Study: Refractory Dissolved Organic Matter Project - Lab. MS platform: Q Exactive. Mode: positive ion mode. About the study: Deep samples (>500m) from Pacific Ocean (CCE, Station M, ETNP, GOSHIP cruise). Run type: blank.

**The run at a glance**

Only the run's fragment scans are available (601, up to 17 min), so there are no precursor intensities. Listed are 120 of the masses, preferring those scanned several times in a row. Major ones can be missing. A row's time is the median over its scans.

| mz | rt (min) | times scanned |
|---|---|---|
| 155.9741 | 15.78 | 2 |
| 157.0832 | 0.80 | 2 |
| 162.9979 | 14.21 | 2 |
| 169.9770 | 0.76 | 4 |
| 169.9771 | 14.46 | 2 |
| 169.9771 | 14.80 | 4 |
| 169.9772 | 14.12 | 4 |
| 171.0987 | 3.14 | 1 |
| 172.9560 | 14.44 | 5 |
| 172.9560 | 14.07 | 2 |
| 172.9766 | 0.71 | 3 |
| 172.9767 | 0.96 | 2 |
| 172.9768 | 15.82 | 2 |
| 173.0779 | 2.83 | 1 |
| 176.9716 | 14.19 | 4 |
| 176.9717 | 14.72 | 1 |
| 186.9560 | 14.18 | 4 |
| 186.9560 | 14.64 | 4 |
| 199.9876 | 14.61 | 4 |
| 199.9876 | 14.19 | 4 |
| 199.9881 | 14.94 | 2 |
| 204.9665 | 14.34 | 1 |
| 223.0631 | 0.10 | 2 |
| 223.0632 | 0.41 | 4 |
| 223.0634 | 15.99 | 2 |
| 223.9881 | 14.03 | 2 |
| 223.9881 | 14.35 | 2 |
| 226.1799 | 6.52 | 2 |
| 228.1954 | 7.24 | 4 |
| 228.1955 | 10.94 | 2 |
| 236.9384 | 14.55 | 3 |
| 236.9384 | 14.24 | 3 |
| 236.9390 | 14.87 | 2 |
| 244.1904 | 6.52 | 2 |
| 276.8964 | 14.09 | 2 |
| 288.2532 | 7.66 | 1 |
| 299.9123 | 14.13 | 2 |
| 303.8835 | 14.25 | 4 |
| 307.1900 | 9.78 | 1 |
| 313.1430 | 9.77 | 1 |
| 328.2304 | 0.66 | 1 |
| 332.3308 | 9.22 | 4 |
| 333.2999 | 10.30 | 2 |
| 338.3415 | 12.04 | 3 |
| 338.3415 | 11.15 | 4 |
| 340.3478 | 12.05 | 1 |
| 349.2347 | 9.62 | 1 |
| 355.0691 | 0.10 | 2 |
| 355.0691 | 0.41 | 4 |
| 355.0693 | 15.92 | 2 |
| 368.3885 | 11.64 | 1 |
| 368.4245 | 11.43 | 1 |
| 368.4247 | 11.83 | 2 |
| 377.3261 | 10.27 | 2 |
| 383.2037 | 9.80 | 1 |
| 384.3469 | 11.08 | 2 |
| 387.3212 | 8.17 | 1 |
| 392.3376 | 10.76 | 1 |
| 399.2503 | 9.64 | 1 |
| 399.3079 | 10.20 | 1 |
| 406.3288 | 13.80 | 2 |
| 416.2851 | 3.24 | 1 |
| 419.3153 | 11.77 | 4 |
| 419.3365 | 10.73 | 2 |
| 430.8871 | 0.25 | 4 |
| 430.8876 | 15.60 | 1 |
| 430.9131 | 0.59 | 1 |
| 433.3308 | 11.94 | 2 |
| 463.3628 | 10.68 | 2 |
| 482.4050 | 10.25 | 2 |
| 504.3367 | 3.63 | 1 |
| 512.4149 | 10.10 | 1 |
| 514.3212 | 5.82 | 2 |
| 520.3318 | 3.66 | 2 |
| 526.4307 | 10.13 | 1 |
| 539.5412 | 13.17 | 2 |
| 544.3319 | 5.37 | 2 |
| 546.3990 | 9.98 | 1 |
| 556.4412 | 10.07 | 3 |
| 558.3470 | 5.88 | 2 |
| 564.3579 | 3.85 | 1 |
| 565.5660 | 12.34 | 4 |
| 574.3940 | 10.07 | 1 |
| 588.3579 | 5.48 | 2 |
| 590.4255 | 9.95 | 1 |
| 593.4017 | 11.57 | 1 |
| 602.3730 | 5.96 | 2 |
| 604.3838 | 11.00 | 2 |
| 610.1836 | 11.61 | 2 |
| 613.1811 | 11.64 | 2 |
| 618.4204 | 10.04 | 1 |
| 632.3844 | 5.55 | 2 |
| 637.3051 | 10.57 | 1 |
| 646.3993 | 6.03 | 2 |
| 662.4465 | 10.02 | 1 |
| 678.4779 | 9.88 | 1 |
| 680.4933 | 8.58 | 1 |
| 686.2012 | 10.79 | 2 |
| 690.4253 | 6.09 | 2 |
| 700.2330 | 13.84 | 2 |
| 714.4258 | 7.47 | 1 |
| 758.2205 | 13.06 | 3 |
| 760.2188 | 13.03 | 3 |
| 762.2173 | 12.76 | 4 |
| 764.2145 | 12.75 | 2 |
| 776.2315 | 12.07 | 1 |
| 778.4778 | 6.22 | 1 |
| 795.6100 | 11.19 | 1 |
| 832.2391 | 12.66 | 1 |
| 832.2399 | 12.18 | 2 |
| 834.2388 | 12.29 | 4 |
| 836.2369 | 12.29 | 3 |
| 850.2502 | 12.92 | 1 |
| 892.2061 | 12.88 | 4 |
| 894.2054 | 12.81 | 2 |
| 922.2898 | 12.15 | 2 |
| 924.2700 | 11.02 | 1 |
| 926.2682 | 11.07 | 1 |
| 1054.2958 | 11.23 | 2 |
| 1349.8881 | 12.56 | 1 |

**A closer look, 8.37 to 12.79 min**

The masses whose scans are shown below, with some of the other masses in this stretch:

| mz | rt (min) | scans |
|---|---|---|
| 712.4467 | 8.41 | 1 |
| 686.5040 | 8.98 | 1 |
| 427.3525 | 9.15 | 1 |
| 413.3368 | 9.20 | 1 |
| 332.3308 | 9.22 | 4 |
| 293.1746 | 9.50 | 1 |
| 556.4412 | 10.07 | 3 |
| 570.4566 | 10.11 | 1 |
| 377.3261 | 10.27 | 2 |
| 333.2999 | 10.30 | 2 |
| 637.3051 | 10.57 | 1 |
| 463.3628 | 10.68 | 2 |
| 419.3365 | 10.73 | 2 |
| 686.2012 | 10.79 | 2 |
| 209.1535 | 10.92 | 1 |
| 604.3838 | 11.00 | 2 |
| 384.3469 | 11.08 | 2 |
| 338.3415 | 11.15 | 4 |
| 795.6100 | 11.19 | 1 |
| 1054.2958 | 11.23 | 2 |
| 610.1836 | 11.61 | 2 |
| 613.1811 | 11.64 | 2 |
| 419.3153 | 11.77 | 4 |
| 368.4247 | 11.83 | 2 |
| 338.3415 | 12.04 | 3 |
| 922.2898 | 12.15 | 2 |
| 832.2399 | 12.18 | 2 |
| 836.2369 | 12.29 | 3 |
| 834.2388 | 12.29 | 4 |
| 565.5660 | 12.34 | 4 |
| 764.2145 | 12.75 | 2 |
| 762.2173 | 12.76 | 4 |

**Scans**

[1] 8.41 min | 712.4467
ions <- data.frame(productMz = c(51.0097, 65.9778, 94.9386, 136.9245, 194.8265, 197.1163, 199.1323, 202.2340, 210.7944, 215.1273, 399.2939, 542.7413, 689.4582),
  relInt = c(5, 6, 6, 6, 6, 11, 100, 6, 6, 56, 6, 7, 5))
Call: Formula candidates: C34H66NO14+, score 0.42.

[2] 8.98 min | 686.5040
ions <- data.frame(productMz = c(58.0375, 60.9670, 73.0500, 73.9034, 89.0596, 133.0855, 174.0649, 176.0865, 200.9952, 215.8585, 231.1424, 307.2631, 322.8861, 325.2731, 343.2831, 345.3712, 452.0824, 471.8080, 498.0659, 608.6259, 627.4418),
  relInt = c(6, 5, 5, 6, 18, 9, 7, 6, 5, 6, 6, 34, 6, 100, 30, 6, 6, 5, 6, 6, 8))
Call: No annotation.

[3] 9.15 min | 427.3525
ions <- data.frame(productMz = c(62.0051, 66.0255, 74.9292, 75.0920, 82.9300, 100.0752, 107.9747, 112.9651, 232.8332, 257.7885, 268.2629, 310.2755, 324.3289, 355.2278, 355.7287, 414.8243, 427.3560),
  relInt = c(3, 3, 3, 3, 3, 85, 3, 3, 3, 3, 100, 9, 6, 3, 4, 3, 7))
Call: Ion formula probably C24H47N2O4+. A better scan would help confirm this. Estimated probability 0.79.
Peak assignments: 100.0752: C5H10NO+; 268.2629: C17H34NO+; 427.3560: C24H47N2O4+ (precursor)

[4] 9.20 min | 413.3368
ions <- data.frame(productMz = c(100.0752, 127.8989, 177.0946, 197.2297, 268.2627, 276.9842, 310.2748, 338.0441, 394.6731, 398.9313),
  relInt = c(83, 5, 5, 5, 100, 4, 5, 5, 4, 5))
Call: Formula candidates: C23H45N2O4+, score 0.49.

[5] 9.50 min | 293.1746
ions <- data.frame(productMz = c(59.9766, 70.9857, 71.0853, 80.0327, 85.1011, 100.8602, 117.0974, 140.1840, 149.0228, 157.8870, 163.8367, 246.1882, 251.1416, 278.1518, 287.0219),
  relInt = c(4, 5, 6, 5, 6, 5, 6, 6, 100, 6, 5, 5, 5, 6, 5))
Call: Ion formula probably C17H25O4+. A better scan would help confirm this. Estimated probability 0.89.
Ranked candidates for C17H24O4 [M+H]+: monoisononyl phthalate, CC(C)CCCCCCOC(=O)c1ccccc1C(=O)O (0.22); 2-(3-methyloctan-4-yloxycarbonyl)benzoic acid, CCCCC(OC(=O)c1ccccc1C(=O)O)C(C)CC (0.06); 2-(6-methyloctoxycarbonyl)benzoic acid, CCC(C)CCCCCOC(=O)c1ccccc1C(=O)O (0.05); 2-nonoxycarbonylbenzoic acid, CCCCCCCCCOC(=O)c1ccccc1C(=O)O (0.05); 2-(4-methyloctoxycarbonyl)benzoic acid, CCCCC(C)CCCOC(=O)c1ccccc1C(=O)O (0.03); other (0.59)
Peak assignments: 71.0853: C5H11+; 85.1011: C6H13+; 149.0228: C8H5O3+

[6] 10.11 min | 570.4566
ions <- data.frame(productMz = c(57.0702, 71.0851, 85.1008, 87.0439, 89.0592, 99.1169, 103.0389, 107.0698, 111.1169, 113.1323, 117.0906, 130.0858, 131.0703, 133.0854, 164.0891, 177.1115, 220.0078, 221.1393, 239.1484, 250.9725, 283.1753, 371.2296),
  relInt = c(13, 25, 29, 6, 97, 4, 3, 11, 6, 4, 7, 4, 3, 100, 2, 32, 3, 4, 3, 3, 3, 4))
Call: [M+NH4]+ of C29H60O9; a weak lead is CCCCCCCCCCCCCOCCOCCOCCOCCOCCOCCOCCOCCO or something close to it. Estimated probability 0.53. Class: Organooxygen compounds.
Peak assignments: 57.0702: C4H9+; 71.0851: C5H11+; 85.1008: C6H13+; 87.0439: C4H7O2+; 89.0592: C4H9O2+; 99.1169: C7H15+; 107.0698: C4H11O3+; 111.1169: C8H15+; 117.0906: C6H13O2+; 133.0854: C6H13O3+; 177.1115: C8H17O4+

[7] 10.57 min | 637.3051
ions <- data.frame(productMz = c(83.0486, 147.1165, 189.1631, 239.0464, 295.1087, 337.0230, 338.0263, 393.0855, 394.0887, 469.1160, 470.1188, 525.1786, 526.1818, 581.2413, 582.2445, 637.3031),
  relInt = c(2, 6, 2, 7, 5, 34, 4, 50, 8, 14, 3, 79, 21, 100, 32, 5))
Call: Ion formula probably C33H51O8P2+. Estimated probability 0.58.
Ranked candidates for C33H50O8P2 [M+H]+: CC(C)(C)c1ccc(OP2(=O)OCC3(CO2)COP(=O)(Oc2ccc(C(C)(C)C)cc2C(C)(C)C)OC3)c(C(C)(C)C)c1 (0.47); other (0.53)
Peak assignments: 147.1165: C11H15+; 239.0464: C11H12O4P+; 295.1087: C15H20O4P+; 337.0230: C11H15O8P2+; 393.0855: C15H23O8P2+; 469.1160: C21H27O8P2+; 525.1786: C25H35O8P2+; 581.2413: C29H43O8P2+ (loss of C4H8); 637.3031: C33H51O8P2+ (precursor)

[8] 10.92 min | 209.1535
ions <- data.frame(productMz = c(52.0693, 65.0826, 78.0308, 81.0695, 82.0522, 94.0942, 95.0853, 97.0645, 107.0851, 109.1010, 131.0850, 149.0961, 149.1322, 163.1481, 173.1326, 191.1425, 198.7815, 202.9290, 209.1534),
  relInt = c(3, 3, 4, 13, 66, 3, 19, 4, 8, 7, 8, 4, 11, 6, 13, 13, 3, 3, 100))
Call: Composition C13H21O2+; not identified further. Estimated probability 1.00.
Peak assignments: 81.0695: C6H9+; 95.0853: C7H11+; 97.0645: C6H9O+; 107.0851: C8H11+; 109.1010: C8H13+; 131.0850: C10H11+; 149.0961: C10H13O+ (loss of C3H8O); 149.1322: C11H17+ (loss of C2H4O2); 163.1481: C12H19+ (loss of CH2O2); 173.1326: C13H17+ (loss of 2 H2O); 191.1425: C13H19O+ (loss of H2O); 209.1534: C13H21O2+ (precursor)

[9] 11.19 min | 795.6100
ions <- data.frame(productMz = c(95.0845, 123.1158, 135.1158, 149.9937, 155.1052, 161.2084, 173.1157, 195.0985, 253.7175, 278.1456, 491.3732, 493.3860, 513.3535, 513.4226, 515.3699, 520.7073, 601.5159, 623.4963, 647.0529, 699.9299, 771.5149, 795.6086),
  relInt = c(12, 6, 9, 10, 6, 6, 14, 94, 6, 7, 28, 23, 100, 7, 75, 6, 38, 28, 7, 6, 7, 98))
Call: Ion formula probably C48H84NaO7+.
Peak assignments: 95.0845: C7H11+; 123.1158: C9H15+; 135.1158: C10H15+; 155.1052: C9H15O2+; 173.1157: C9H17O3+; 195.0985: C9H16NaO3+; 623.4963: C39H68NaO4+; 795.6086: C48H84NaO7+ (precursor)

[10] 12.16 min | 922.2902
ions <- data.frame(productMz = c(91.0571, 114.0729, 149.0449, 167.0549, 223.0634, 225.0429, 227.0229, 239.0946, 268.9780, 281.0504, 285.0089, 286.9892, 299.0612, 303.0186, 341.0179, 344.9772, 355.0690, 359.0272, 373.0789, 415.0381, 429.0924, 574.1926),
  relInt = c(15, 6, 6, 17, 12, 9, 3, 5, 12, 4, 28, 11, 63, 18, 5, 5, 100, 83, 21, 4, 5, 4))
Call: Likely siloxane background ion. Estimated probability 0.95.

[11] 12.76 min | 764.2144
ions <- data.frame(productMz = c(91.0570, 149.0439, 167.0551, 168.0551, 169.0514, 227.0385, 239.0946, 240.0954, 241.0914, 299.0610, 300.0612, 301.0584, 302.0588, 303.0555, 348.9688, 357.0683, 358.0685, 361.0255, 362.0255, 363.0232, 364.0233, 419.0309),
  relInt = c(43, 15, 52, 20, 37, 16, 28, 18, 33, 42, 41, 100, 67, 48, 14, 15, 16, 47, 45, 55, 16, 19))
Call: Unassigned.

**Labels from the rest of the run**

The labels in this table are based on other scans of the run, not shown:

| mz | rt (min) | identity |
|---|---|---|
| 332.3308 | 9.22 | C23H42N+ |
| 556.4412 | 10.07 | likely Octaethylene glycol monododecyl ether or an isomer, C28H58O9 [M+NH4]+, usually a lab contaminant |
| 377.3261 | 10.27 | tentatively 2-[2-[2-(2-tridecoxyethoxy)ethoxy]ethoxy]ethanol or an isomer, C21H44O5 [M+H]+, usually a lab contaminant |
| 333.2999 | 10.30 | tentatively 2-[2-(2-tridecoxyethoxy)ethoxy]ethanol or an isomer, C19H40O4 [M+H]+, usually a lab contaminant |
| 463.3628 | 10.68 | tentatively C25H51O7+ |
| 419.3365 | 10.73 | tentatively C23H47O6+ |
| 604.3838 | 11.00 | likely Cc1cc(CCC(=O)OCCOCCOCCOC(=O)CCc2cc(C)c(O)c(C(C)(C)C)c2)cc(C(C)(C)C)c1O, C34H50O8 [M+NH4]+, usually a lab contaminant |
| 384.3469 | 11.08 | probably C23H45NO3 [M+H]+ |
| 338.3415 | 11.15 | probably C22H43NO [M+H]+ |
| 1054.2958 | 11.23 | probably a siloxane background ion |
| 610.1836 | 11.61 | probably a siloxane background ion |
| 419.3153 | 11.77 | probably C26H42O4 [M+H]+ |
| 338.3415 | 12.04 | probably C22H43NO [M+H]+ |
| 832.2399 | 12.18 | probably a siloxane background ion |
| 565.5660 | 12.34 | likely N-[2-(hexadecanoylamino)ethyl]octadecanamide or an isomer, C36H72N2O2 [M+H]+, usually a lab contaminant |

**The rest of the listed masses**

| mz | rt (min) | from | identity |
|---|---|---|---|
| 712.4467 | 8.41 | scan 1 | unassigned |
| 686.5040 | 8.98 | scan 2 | unassigned |
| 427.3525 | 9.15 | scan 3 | tentatively C24H47N2O4+ |
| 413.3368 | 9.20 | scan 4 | unassigned |
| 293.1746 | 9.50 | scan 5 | tentatively C17H25O4+ |
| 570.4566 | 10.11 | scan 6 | tentatively CCCCCCCCCCCCCOCCOCCOCCOCCOCCOCCOCCOCCO or an isomer, C29H60O9 [M+NH4]+, usually a lab contaminant |
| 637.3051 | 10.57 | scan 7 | tentatively C33H51O8P2+ |
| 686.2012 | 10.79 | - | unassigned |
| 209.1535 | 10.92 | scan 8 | C13H21O2+ |
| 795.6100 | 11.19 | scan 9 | tentatively C48H84NaO7+ |
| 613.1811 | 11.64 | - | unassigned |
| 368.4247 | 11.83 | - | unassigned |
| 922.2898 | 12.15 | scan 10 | probably a siloxane background ion |
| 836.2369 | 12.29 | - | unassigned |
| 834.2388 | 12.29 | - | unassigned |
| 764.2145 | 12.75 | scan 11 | unassigned |
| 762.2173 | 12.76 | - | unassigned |